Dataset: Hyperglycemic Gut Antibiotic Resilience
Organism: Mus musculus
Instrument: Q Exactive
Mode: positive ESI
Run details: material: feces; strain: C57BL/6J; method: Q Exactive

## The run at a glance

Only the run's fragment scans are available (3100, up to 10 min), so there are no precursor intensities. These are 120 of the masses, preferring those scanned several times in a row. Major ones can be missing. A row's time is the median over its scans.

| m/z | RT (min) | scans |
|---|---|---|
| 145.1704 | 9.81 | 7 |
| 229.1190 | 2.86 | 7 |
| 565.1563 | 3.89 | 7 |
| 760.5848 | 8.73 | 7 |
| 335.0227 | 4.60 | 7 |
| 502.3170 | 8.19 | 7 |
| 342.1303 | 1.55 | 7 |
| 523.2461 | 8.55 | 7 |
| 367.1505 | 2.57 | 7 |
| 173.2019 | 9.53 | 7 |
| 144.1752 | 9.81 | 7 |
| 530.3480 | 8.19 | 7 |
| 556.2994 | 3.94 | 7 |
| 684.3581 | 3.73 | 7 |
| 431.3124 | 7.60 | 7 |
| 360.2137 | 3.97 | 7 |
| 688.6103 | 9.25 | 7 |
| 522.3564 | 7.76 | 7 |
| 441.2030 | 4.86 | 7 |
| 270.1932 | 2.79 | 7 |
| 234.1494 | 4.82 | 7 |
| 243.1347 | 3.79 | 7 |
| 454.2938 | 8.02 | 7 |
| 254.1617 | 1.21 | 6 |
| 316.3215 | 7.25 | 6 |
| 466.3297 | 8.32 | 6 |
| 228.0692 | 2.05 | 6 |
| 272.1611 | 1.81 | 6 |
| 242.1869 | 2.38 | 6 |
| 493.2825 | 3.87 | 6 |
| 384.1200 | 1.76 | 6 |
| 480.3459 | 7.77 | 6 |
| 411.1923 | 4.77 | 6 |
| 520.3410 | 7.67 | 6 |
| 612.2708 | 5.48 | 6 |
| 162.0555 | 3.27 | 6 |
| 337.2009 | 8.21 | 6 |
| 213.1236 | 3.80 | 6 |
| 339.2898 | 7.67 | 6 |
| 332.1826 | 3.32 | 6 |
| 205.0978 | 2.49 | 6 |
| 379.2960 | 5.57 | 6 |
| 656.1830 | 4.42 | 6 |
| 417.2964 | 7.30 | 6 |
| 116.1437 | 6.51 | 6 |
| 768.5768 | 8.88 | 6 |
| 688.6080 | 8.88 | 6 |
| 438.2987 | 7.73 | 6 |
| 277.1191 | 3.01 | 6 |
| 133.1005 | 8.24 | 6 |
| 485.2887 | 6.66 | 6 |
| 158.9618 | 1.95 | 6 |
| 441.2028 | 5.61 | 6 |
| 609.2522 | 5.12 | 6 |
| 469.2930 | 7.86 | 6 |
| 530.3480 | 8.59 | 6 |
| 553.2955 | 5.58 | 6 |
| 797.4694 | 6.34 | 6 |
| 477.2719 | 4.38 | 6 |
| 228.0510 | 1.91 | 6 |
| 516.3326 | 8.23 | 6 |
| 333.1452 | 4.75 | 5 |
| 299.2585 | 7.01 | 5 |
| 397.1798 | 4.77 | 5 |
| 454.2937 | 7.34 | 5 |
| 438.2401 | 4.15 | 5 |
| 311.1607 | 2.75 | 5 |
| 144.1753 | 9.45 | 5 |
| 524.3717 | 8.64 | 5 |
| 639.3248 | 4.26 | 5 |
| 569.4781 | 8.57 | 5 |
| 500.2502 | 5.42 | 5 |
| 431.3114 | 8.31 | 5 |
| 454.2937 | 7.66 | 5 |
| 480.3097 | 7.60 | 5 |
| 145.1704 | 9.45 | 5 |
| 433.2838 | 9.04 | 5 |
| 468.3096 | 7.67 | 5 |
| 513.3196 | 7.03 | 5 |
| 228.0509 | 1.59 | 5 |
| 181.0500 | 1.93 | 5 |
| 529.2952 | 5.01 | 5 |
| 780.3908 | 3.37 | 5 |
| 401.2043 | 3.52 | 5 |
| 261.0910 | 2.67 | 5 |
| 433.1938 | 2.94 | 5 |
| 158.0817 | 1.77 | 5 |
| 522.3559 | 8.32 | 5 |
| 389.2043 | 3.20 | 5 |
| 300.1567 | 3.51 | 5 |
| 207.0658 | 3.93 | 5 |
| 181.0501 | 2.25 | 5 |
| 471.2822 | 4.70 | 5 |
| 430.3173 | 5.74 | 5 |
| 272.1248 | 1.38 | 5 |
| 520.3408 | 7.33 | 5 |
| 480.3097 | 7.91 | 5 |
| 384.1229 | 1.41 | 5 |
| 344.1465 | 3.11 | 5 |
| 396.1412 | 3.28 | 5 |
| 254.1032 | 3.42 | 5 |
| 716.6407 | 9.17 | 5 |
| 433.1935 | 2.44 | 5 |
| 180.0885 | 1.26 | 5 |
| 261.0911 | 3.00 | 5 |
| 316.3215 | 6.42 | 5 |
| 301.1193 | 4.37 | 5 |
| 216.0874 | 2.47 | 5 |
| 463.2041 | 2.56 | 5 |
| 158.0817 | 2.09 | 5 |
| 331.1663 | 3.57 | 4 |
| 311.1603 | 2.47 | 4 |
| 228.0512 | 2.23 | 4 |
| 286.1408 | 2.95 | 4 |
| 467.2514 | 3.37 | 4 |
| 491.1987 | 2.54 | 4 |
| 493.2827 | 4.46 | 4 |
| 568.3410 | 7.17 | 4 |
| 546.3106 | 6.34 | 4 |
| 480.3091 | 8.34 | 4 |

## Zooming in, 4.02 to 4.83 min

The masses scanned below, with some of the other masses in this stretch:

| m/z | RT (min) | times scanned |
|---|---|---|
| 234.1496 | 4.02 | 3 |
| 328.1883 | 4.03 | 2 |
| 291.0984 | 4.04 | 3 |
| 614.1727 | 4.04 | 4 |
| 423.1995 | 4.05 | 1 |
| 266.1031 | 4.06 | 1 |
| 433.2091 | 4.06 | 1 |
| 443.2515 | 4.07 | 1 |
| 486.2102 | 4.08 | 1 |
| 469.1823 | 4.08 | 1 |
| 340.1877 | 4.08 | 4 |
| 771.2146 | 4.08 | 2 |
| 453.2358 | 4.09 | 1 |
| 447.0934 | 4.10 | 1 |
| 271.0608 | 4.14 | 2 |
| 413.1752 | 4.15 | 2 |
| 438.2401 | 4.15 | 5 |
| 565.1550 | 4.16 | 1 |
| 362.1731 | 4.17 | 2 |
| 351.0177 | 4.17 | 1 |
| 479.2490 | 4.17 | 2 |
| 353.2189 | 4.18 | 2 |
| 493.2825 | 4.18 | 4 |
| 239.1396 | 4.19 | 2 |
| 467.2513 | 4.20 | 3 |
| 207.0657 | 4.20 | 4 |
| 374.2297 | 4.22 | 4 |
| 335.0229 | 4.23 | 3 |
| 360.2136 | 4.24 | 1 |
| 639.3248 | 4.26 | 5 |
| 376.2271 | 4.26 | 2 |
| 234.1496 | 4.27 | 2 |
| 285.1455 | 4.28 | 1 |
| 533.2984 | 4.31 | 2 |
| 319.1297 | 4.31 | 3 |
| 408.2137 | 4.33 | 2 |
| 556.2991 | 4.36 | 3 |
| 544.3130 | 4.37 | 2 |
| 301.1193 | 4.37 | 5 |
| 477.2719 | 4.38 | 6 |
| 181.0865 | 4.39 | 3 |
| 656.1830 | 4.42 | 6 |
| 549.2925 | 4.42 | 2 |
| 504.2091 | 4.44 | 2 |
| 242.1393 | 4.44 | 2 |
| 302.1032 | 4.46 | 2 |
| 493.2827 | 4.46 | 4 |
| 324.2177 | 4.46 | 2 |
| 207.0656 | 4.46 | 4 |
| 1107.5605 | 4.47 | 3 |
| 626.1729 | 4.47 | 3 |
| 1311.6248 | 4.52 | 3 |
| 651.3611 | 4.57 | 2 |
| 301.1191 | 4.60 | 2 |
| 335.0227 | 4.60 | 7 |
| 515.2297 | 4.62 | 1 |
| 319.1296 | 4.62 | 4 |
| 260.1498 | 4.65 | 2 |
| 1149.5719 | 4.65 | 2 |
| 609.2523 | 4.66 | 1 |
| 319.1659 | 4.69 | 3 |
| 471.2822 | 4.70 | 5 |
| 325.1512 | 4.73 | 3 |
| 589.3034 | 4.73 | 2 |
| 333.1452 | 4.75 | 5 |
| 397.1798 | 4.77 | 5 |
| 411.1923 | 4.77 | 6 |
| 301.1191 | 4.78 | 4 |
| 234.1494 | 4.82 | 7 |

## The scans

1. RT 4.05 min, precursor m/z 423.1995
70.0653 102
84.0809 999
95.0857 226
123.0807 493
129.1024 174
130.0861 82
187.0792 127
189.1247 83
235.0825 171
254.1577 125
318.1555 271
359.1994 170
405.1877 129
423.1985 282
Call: C18H35N2O5S2+; most likely C18H34N2O5S2 as [M+H]+. No structure assigned. Class: Carboxylic acids and derivatives.
Peak formulas, by exact mass: 70.0653 C4H8N+; 84.0809 C5H10N+; 95.0857 C7H11+; 123.0807 C8H11O+; 129.1024 C6H13N2O+; 130.0861 C6H12NO2+; 187.0792 C9H15O2S+; 235.0825 C10H19O2S2+; 254.1577 C14H24NOS+; 318.1555 C15H28NO2S2+; 359.1994 C17H31N2O4S+; 405.1877 C18H33N2O4S2+; 423.1985 C18H35N2O5S2+ (precursor)

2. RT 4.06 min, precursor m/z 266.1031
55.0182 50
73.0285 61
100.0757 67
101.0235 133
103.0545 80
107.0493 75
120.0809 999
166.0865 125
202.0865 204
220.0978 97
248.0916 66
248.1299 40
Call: Likely N-succinyl-phenylalanine, O=C(O)CCC(=O)NC(Cc1ccccc1)C(=O)O (C13H15NO5, [M+H]+). Class: Carboxylic acids and derivatives.
Peak formulas, by exact mass: 55.0182 C3H3O+; 73.0285 C3H5O2+; 100.0757 C5H10NO+; 101.0235 C4H5O3+; 103.0545 C8H7+; 107.0493 C7H7O+; 120.0809 C8H10N+ phenylalanine immonium; 166.0865 C9H12NO2+; 202.0865 C12H12NO2+; 220.0978 C12H14NO3+; 248.0916 C13H14NO4+
Chance of each structure for C13H15NO5 [M+H]+: N-succinyl-phenylalanine, O=C(O)CCC(=O)NC(Cc1ccccc1)C(=O)O (0.73); none of these (0.27)

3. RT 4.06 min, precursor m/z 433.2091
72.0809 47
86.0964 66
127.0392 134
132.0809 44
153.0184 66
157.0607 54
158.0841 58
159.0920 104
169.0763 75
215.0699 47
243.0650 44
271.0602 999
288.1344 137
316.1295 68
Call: C21H29N4O6+; most likely C21H28N4O6 as [M+H]+. No structure assigned.
Peak formulas, by exact mass: 72.0809 C4H10N+; 86.0964 C5H12N+; 127.0392 C6H7O3+; 132.0809 C9H10N+; 153.0184 C7H5O4+; 157.0607 C6H9N2O3+; 159.0920 C10H11N2+; 169.0763 C11H9N2+; 215.0699 C13H11O3+; 243.0650 C14H11O4+; 271.0602 C15H11O5+; 288.1344 C15H18N3O3+; 316.1295 C16H18N3O4+
Chance of each structure for C21H28N4O6 [M+H]+: COC(=O)CC(N)C(=O)NC(Cc1c[nH]c2ccccc12)C(=O)NC(C(=O)O)C(C)C (in silico) (0.15); none of these (0.85)

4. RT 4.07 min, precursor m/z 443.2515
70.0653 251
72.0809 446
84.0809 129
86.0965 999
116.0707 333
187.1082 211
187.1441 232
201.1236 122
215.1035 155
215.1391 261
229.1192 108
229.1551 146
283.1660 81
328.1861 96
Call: C20H35N4O7+; most likely C20H34N4O7 as [M+H]+. No structure assigned.
Peak formulas, by exact mass: 70.0653 C4H8N+; 72.0809 C4H10N+; 84.0809 C5H10N+; 86.0965 C5H12N+; 116.0707 C5H10NO2+; 187.1082 C8H15N2O3+; 187.1441 C9H19N2O2+; 201.1236 C9H17N2O3+; 215.1035 C9H15N2O4+; 215.1391 C10H19N2O3+; 229.1192 C10H17N2O4+; 229.1551 C11H21N2O3+; 283.1660 C14H23N2O4+; 328.1861 C15H26N3O5+

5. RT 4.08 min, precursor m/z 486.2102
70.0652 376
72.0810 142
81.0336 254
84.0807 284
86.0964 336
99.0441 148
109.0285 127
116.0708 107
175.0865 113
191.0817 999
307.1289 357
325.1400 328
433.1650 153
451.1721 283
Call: C21H32N3O10+; most likely C21H28N2O10 as [M+NH4]+. No structure assigned.
Peak formulas, by exact mass: 70.0652 C4H8N+; 72.0810 C4H10N+; 81.0336 C5H5O+; 84.0807 C5H10N+; 86.0964 C5H12N+; 99.0441 C5H7O2+; 109.0285 C6H5O2+; 116.0708 C5H10NO2+; 175.0865 C10H11N2O+; 191.0817 C10H11N2O2+; 307.1289 C15H19N2O5+; 325.1400 C15H21N2O6+; 451.1721 C21H27N2O9+

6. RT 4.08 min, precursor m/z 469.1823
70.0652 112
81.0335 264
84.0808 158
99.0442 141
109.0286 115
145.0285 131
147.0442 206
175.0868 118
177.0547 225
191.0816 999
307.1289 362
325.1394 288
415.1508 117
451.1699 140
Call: Comes out with scan 5, and the two masses fit one molecule, C21H28N2O10, as [M+NH4]+ there and [M+H]+ here. So this ion is probably C21H29N2O10+.
Peak formulas, by exact mass: 70.0652 C4H8N+; 81.0335 C5H5O+; 84.0808 C5H10N+; 99.0442 C5H7O2+; 109.0286 C6H5O2+; 145.0285 C9H5O2+; 147.0442 C9H7O2+; 175.0868 C10H11N2O+; 177.0547 C10H9O3+; 191.0816 C10H11N2O2+; 307.1289 C15H19N2O5+; 325.1394 C15H21N2O6+; 415.1508 C21H23N2O7+; 451.1699 C21H27N2O9+

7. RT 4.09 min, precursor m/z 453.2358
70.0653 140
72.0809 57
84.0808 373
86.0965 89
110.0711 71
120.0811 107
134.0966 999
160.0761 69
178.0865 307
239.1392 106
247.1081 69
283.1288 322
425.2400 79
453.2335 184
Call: Tentative composition C21H33N4O7+.
Peak formulas, by exact mass: 70.0653 C4H8N+; 72.0809 C4H10N+; 84.0808 C5H10N+; 86.0965 C5H12N+; 110.0711 C5H8N3+; 120.0811 C8H10N+; 134.0966 C9H12N+; 160.0761 C10H10NO+; 178.0865 C10H12NO2+; 239.1392 C12H19N2O3+; 247.1081 C13H15N2O3+; 283.1288 C13H19N2O5+; 425.2400 C20H33N4O6+; 453.2335 C21H33N4O7+ (precursor)

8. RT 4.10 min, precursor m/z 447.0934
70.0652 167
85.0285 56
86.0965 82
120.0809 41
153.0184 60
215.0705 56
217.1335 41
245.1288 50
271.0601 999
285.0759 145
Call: Losses from the precursor: C6H8O6 to 271.0601. Fragments with one fitting formula: 86.0965 C5H12N+, 85.0285 C4H5O2+, 70.0652 C4H8N+. Often a marker: 70.0652 (proline immonium); isomers are possible. Formula: undetermined. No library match.

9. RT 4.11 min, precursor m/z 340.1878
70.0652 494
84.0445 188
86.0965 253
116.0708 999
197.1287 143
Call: [M+H]+ of C16H25N3O5; a weak lead is CCC(C)C(NC(=O)C1CCC(=O)N1)C(=O)N1CCCC1C(=O)O or something close to it.
Peak formulas, by exact mass: 70.0652 C4H8N+; 84.0445 C4H6NO+; 86.0965 C5H12N+; 116.0708 C5H10NO2+; 197.1287 C10H17N2O2+

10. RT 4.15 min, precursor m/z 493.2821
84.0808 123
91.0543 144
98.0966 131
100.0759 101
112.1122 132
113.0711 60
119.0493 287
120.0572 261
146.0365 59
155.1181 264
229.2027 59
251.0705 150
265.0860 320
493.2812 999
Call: C28H37N4O4+; most likely C28H36N4O4 as [M+H]+. No structure assigned.
Peak formulas, by exact mass: 84.0808 C5H10N+; 91.0543 C7H7+; 98.0966 C6H12N+; 100.0759 C5H10NO+; 112.1122 C7H14N+; 113.0711 C5H9N2O+; 119.0493 C8H7O+; 120.0572 C8H8O+•; 146.0365 C9H6O2+•; 155.1181 C8H15N2O+; 229.2027 C11H25N4O+; 251.0705 C16H11O3+; 265.0860 C17H13O3+; 493.2812 C28H37N4O4+ (precursor)
Chance of each structure for C28H36N4O4 [M+H]+: O=C1C2c3cc(ccc3OC2c2ccc(O)cc2)C2CC(O)=NCCCN1CCCCNCCCN2 (0.24); O=C1CC2NCCCNCCCCN(CCCN1)C(=O)C=Cc1ccc(O)c(c1)Oc1ccc2cc1 (0.20); O=C1CC2NCCCNCCCCN(CCCN1)C(=O)C1c3c(cccc32)OC1c1ccc(O)cc1 (0.06); O=C1CC2NCCCCNCCCN(CCCN1)C(=O)C1c3cc2ccc3OC1c1ccc(O)cc1 (0.03); none of these (0.47)

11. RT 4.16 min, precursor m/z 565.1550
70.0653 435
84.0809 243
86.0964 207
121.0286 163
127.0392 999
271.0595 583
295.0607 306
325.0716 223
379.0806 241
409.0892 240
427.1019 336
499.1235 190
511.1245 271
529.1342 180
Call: Losses from the precursor: 2 H2O to 529.1342, 3 H2O to 511.1245. Fragments with one fitting formula: 127.0392 C6H7O3+, 86.0964 C5H12N+, 84.0809 C5H10N+, 70.0653 C4H8N+. Often a marker: 86.0964 (leucine or isoleucine immonium), 84.0809 (lysine or pipecolate immonium), 70.0653 (proline immonium); isomers are possible. Formula: undetermined. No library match.

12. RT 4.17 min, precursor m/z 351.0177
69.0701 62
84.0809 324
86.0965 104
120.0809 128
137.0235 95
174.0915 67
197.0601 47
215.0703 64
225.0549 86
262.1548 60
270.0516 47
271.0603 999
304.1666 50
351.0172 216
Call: Losses from the precursor: SO3 to 271.0603. Fragments with one fitting formula: 120.0809 C8H10N+, 86.0965 C5H12N+, 84.0809 C5H10N+, 69.0701 C5H9+. Often a marker: 84.0809 (lysine or pipecolate immonium); isomers are possible. Formula: undetermined. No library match.

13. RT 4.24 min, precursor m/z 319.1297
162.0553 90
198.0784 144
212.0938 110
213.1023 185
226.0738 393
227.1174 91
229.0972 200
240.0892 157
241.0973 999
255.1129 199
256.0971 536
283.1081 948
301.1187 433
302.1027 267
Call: C16H19N2O5+; most likely C16H18N2O5 as [M+H]+. No structure assigned.
Peak formulas, by exact mass: 162.0553 C9H8NO2+; 198.0784 C12H10N2O+•; 212.0938 C13H12N2O+•; 213.1023 C13H13N2O+; 226.0738 C13H10N2O2+•; 227.1174 C14H15N2O+; 229.0972 C13H13N2O2+; 240.0892 C14H12N2O2+•; 241.0973 C14H13N2O2+; 255.1129 C15H15N2O2+; 256.0971 C15H14NO3+; 283.1081 C16H15N2O3+; 301.1187 C16H17N2O4+; 302.1027 C16H16NO5+
Chance of each structure for C16H18N2O5 [M+H]+: C=CC1=C(C)C(=O)NC1(O)C=C1NC(=O)C(CCC(=O)O)=C1C (0.19); C=CC1=C(C)C(=O)NC1=CC1(O)NC(=O)C(CCC(=O)O)=C1C (0.08); C=CC1=C(C)C(O)(C=C2NC(=O)C(CCC(=O)O)=C2C)NC1=O (0.06); none of these (0.67)

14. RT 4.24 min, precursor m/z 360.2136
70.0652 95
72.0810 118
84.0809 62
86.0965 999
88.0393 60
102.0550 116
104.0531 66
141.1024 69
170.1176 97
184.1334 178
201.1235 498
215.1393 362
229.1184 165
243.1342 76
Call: C16H30N3O6+; most likely C16H29N3O6 as [M+H]+. No structure assigned.
Peak formulas, by exact mass: 70.0652 C4H8N+; 72.0810 C4H10N+; 84.0809 C5H10N+; 86.0965 C5H12N+; 88.0393 C3H6NO2+; 102.0550 C4H8NO2+; 141.1024 C7H13N2O+; 170.1176 C9H16NO2+; 184.1334 C10H18NO2+; 201.1235 C9H17N2O3+; 215.1393 C10H19N2O3+; 229.1184 C10H17N2O4+; 243.1342 C11H19N2O4+

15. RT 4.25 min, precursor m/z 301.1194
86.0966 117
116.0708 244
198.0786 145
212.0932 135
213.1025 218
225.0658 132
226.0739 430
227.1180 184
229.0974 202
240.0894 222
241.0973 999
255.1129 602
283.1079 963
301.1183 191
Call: Comes out with scan 13, and the two masses fit one molecule, C16H18N2O5, as [M+H]+ there and [M+H-H2O]+ here. So this ion is probably C16H17N2O4+.
Peak formulas, by exact mass: 116.0708 C5H10NO2+; 198.0786 C12H10N2O+•; 213.1025 C13H13N2O+; 225.0658 C13H9N2O2+; 226.0739 C13H10N2O2+•; 227.1180 C14H15N2O+; 229.0974 C13H13N2O2+; 240.0894 C14H12N2O2+•; 241.0973 C14H13N2O2+; 255.1129 C15H15N2O2+; 283.1079 C16H15N2O3+; 301.1183 C16H17N2O4+ (precursor)

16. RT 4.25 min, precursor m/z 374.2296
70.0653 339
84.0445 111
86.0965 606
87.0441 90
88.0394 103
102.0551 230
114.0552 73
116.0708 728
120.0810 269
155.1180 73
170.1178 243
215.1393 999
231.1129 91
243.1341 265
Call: C17H32N3O6+; most likely C17H31N3O6 as [M+H]+. No structure assigned. Class: Polypeptides.
Peak formulas, by exact mass: 70.0653 C4H8N+; 84.0445 C4H6NO+; 86.0965 C5H12N+; 87.0441 C4H7O2+; 88.0394 C3H6NO2+; 102.0551 C4H8NO2+; 114.0552 C5H8NO2+; 116.0708 C5H10NO2+; 120.0810 C8H10N+; 155.1180 C8H15N2O+; 170.1178 C9H16NO2+; 215.1393 C10H19N2O3+; 243.1341 C11H19N2O4+

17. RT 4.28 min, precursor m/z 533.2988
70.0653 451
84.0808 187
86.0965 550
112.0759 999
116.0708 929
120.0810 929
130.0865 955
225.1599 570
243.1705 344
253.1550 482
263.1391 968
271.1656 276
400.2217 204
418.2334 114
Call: C27H41N4O7+; most likely C27H40N4O7 as [M+H]+. No structure assigned.
Peak formulas, by exact mass: 70.0653 C4H8N+; 84.0808 C5H10N+; 86.0965 C5H12N+; 112.0759 C6H10NO+; 116.0708 C5H10NO2+; 120.0810 C8H10N+; 130.0865 C6H12NO2+; 225.1599 C12H21N2O2+; 243.1705 C12H23N2O3+; 253.1550 C13H21N2O3+; 263.1391 C14H19N2O3+; 271.1656 C13H23N2O4+; 418.2334 C22H32N3O5+

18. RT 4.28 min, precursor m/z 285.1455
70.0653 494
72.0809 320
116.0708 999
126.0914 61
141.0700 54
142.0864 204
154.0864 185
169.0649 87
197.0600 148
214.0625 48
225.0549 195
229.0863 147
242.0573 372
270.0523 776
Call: Tentative composition C13H21N2O5+. Class: Carboxylic acids and derivatives.
Peak formulas, by exact mass: 70.0653 C4H8N+; 72.0809 C4H10N+; 116.0708 C5H10NO2+; 126.0914 C7H12NO+; 141.0700 C11H9+; 142.0864 C7H12NO2+; 154.0864 C8H12NO2+; 169.0649 C12H9O+

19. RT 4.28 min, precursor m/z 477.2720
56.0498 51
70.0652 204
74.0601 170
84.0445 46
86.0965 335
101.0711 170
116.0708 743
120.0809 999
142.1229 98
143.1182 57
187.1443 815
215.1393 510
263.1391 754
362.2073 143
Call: C24H37N4O6+; most likely C24H36N4O6 as [M+H]+. No structure assigned. Class: Polypeptides.
Peak formulas, by exact mass: 56.0498 C3H6N+; 70.0652 C4H8N+; 74.0601 C3H8NO+; 84.0445 C4H6NO+; 86.0965 C5H12N+; 101.0711 C4H9N2O+; 116.0708 C5H10NO2+; 120.0809 C8H10N+; 142.1229 C8H16NO+; 143.1182 C7H15N2O+; 187.1443 C9H19N2O2+; 215.1393 C10H19N2O3+; 263.1391 C14H19N2O3+; 362.2073 C19H28N3O4+
Chance of each structure for C24H36N4O6 [M+H]+: CCC(C)C(NC(=O)C(N)C(C)O)C(=O)NC(Cc1ccccc1)C(=O)N1CCCC1C(=O)O (in silico) (0.19); CC(C)CC(NC(=O)C(N)C(C)O)C(=O)NC(Cc1ccccc1)C(=O)N1CCCC1C(=O)O (in silico) (0.03); none of these (0.78)

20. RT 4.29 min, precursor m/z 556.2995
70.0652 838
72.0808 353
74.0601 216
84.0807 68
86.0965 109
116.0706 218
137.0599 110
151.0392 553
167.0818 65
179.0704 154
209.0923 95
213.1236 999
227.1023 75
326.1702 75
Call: C25H42N5O9+; most likely C25H41N5O9 as [M+H]+. No structure assigned. Class: Polypeptides.
Peak formulas, by exact mass: 70.0652 C4H8N+; 72.0808 C4H10N+; 74.0601 C3H8NO+; 84.0807 C5H10N+; 86.0965 C5H12N+; 116.0706 C5H10NO2+; 137.0599 C8H9O2+; 151.0392 C8H7O3+; 167.0818 C8H11N2O2+; 179.0704 C10H11O3+; 209.0923 C10H13N2O3+; 213.1236 C10H17N2O3+; 227.1023 C10H15N2O4+; 326.1702 C15H24N3O5+
Chance of each structure for C25H41N5O9 [M+H]+: CC(=O)NC(C(=O)NC(C(=O)NC(C(=O)N1CCCC1C(=O)N1CCCC1C(=O)O)C(C)C)C(C)O)C(C)O (in silico) (0.13); none of these (0.87)

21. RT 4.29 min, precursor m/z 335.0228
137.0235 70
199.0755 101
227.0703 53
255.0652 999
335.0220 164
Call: Composition C15H11O7S+; not identified further. Class: Isoflavonoids.
Peak formulas, by exact mass: 137.0235 C7H5O3+; 199.0755 C13H11O2+; 227.0703 C14H11O3+; 255.0652 C15H11O4+; 335.0220 C15H11O7S+ (precursor)

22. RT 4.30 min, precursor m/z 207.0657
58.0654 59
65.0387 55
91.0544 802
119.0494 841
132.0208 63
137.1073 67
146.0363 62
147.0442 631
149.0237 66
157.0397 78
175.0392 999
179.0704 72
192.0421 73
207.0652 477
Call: Composition C11H11O4+; not identified further. Class: Cinnamic acids and derivatives. May be an in-source fragment.
Peak formulas, by exact mass: 65.0387 C5H5+; 91.0544 C7H7+; 119.0494 C8H7O+; 147.0442 C9H7O2+; 149.0237 C8H5O3+; 175.0392 C10H7O3+; 179.0704 C10H11O3+; 207.0652 C11H11O4+ (precursor)

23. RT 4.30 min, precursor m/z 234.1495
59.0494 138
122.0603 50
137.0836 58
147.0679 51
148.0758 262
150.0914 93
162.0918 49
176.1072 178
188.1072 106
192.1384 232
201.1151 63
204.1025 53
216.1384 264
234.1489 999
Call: Composition C14H20NO2+; not identified further.
Peak formulas, by exact mass: 59.0494 C3H7O+; 122.0603 C7H8NO+; 137.0836 C8H11NO+•; 147.0679 C9H9NO+•; 148.0758 C9H10NO+; 150.0914 C9H12NO+; 162.0918 C10H12NO+; 176.1072 C11H14NO+; 188.1072 C12H14NO+; 192.1384 C12H18NO+; 201.1151 C13H15NO+•; 204.1025 C12H14NO2+; 216.1384 C14H18NO+; 234.1489 C14H20NO2+ (precursor)

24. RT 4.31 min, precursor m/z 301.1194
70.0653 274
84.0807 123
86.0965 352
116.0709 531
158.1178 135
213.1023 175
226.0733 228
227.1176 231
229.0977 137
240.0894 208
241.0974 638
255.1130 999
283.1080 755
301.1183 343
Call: Appears at about the same time as scan 13, and together they fit one molecule, C16H18N2O5, as [M+H]+ there and [M+H-H2O]+ here. So this ion is probably C16H17N2O4+.
Peak formulas, by exact mass: 70.0653 C4H8N+; 84.0807 C5H10N+; 116.0709 C5H10NO2+; 213.1023 C13H13N2O+; 226.0733 C13H10N2O2+•; 227.1176 C14H15N2O+; 229.0977 C13H13N2O2+; 240.0894 C14H12N2O2+•; 241.0974 C14H13N2O2+; 255.1130 C15H15N2O2+; 283.1080 C16H15N2O3+; 301.1183 C16H17N2O4+ (precursor)

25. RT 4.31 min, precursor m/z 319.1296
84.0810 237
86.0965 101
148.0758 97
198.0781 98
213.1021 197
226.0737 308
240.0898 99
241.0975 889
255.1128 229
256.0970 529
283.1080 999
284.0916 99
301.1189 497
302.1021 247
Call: C16H19N2O5+; most likely C16H18N2O5 as [M+H]+. No structure assigned.
Peak formulas, by exact mass: 84.0810 C5H10N+; 86.0965 C5H12N+; 148.0758 C9H10NO+; 213.1021 C13H13N2O+; 226.0737 C13H10N2O2+•; 241.0975 C14H13N2O2+; 255.1128 C15H15N2O2+; 256.0970 C15H14NO3+; 283.1080 C16H15N2O3+; 284.0916 C16H14NO4+; 301.1189 C16H17N2O4+; 302.1021 C16H16NO5+
Chance of each structure for C16H18N2O5 [M+H]+: C=CC1=C(C)C(=O)NC1(O)C=C1NC(=O)C(CCC(=O)O)=C1C (0.19); C=CC1=C(C)C(O)(C=C2NC(=O)C(CCC(=O)O)=C2C)NC1=O (0.11); C=CC1=C(C)C(=O)NC1=CC1(O)NC(=O)C(CCC(=O)O)=C1C (0.06); none of these (0.64)

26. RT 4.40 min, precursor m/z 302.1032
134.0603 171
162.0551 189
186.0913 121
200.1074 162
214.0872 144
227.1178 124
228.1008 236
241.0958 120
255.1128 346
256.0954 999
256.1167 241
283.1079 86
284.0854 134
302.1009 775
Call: Tentative composition C16H16NO5+.

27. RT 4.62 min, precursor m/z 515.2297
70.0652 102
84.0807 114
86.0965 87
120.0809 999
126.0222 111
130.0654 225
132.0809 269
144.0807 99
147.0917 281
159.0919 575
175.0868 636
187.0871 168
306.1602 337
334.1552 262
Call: [M+H]+ of C29H30N4O5; probably NC(Cc1ccccc1)C(=O)NC(Cc1c[nH]c2ccccc12)C(=O)NC(Cc1ccc(O)cc1)C(=O)O or a near isomer. Class: Polypeptides.
Peak formulas, by exact mass: 70.0652 C4H8N+; 84.0807 C5H10N+; 86.0965 C5H12N+; 120.0809 C8H10N+; 130.0654 C9H8N+; 132.0809 C9H10N+; 144.0807 C10H10N+; 147.0917 C9H11N2+; 159.0919 C10H11N2+; 175.0868 C10H11N2O+; 187.0871 C11H11N2O+; 306.1602 C19H20N3O+; 334.1552 C20H20N3O2+

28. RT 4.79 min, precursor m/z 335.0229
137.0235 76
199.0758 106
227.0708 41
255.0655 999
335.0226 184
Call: C15H11O7S+; most likely C15H10O7S as [M+H]+. No structure assigned. Class: Isoflavonoids.
Peak formulas, by exact mass: 137.0235 C7H5O3+; 199.0758 C13H11O2+; 227.0708 C14H11O3+; 255.0655 C15H11O4+; 335.0226 C15H11O7S+ (precursor)
Chance of each structure for C15H10O7S [M+H]+: [3-(4-hydroxyphenyl)-4-oxochromen-7-yl] hydrogen sulfate, O=c1c(-c2ccc(O)cc2)coc2cc(OS(=O)(=O)O)ccc12 (0.19); Daidzein 4'-sulfate, O=c1c(-c2ccc(OS(=O)(=O)O)cc2)coc2cc(O)ccc12 (0.12); none of these (0.69)

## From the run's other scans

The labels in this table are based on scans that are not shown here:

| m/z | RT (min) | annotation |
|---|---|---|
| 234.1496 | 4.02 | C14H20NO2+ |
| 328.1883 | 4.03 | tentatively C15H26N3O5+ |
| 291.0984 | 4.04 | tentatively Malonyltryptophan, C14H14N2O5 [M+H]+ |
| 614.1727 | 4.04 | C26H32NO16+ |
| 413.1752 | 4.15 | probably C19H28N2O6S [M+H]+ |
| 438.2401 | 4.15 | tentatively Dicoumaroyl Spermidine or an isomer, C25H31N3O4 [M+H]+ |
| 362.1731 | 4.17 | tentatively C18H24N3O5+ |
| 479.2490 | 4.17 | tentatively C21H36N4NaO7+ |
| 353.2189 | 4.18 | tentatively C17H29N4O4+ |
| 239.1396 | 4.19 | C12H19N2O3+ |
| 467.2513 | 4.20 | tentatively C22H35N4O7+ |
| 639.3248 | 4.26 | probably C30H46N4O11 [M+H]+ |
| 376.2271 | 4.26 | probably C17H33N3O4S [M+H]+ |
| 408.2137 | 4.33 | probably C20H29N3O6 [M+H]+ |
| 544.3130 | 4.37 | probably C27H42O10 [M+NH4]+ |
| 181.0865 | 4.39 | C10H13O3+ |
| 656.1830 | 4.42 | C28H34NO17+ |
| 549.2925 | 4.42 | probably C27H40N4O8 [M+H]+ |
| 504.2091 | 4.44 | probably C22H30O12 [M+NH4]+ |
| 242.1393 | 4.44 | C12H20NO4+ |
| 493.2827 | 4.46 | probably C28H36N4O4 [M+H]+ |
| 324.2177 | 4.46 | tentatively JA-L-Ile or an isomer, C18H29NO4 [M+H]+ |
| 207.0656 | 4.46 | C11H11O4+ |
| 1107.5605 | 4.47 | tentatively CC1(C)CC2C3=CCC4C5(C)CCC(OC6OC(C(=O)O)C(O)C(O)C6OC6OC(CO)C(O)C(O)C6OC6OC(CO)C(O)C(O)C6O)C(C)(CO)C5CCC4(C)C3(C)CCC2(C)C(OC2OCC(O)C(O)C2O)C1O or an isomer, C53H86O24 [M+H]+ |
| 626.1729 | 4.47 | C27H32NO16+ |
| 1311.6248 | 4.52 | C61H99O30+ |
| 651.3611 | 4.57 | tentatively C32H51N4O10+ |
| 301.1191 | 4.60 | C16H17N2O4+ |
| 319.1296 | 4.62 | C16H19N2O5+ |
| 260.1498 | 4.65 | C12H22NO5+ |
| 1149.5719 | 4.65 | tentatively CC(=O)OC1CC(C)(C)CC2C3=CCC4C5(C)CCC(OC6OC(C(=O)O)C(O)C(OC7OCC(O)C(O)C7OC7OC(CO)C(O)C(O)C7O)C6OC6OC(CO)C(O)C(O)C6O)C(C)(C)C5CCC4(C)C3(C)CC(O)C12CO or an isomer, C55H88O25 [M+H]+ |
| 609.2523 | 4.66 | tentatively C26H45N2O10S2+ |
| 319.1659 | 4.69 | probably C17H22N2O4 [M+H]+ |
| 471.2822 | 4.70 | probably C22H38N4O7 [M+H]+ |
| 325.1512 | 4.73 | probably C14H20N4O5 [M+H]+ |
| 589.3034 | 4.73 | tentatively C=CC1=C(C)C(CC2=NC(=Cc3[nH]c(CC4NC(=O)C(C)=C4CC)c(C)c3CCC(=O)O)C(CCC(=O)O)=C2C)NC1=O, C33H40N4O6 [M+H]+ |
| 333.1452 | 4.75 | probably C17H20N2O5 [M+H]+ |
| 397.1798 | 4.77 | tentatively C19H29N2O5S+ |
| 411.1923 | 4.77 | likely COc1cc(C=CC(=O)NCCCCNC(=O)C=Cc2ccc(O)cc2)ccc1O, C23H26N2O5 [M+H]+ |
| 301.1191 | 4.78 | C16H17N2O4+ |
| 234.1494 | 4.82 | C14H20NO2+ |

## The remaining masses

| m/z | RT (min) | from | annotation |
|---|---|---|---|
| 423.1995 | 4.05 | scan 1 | probably C18H34N2O5S2 [M+H]+ |
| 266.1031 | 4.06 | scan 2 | likely N-succinyl-phenylalanine, C13H15NO5 [M+H]+ |
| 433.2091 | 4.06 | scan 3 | probably C21H28N4O6 [M+H]+ |
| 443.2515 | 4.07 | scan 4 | probably C20H34N4O7 [M+H]+ |
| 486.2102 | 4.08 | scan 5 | probably C21H28N2O10 [M+NH4]+ |
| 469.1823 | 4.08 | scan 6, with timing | probably [M+H]+ of the molecule that gives 486.2102 (C21H28N2O10) |
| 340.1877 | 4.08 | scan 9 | tentatively CCC(C)C(NC(=O)C1CCC(=O)N1)C(=O)N1CCCC1C(=O)O or an isomer, C16H25N3O5 [M+H]+ |
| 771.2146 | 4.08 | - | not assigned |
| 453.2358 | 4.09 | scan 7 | tentatively C21H33N4O7+ |
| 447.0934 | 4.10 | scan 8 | not assigned |
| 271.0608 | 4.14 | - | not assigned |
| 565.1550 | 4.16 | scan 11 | not assigned |
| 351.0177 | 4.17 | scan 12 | not assigned |
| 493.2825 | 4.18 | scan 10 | probably C28H36N4O4 [M+H]+ |
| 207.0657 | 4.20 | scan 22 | C11H11O4+ |
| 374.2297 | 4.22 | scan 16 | probably C17H31N3O6 [M+H]+ |
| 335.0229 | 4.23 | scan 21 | C15H11O7S+ |
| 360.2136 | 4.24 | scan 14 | probably C16H29N3O6 [M+H]+ |
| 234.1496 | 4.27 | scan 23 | C14H20NO2+ |
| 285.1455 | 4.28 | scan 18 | tentatively C13H21N2O5+ |
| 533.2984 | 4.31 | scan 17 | probably C27H40N4O7 [M+H]+ |
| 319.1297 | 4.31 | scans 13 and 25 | probably C16H18N2O5 [M+H]+ |
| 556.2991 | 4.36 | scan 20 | probably C25H41N5O9 [M+H]+ |
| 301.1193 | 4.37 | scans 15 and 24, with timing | probably [M+H-H2O]+ of the molecule that gives 319.1297 (C16H18N2O5) |
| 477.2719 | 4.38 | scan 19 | probably C24H36N4O6 [M+H]+ |
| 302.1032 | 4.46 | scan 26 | tentatively C16H16NO5+ |
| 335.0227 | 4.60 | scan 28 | probably C15H10O7S [M+H]+ |
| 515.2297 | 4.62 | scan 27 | likely NC(Cc1ccccc1)C(=O)NC(Cc1c[nH]c2ccccc12)C(=O)NC(Cc1ccc(O)cc1)C(=O)O or an isomer, C29H30N4O5 [M+H]+ |

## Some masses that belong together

- At 4.08 min, 2 masses probably come from one molecule, C21H28N2O10: 486.2102 [M+NH4]+ and 469.1823 [M+H]+.
- At 4.31 min, 2 masses probably come from one molecule, C16H18N2O5: 319.1297 [M+H]+ and 301.1193 [M+H-H2O]+.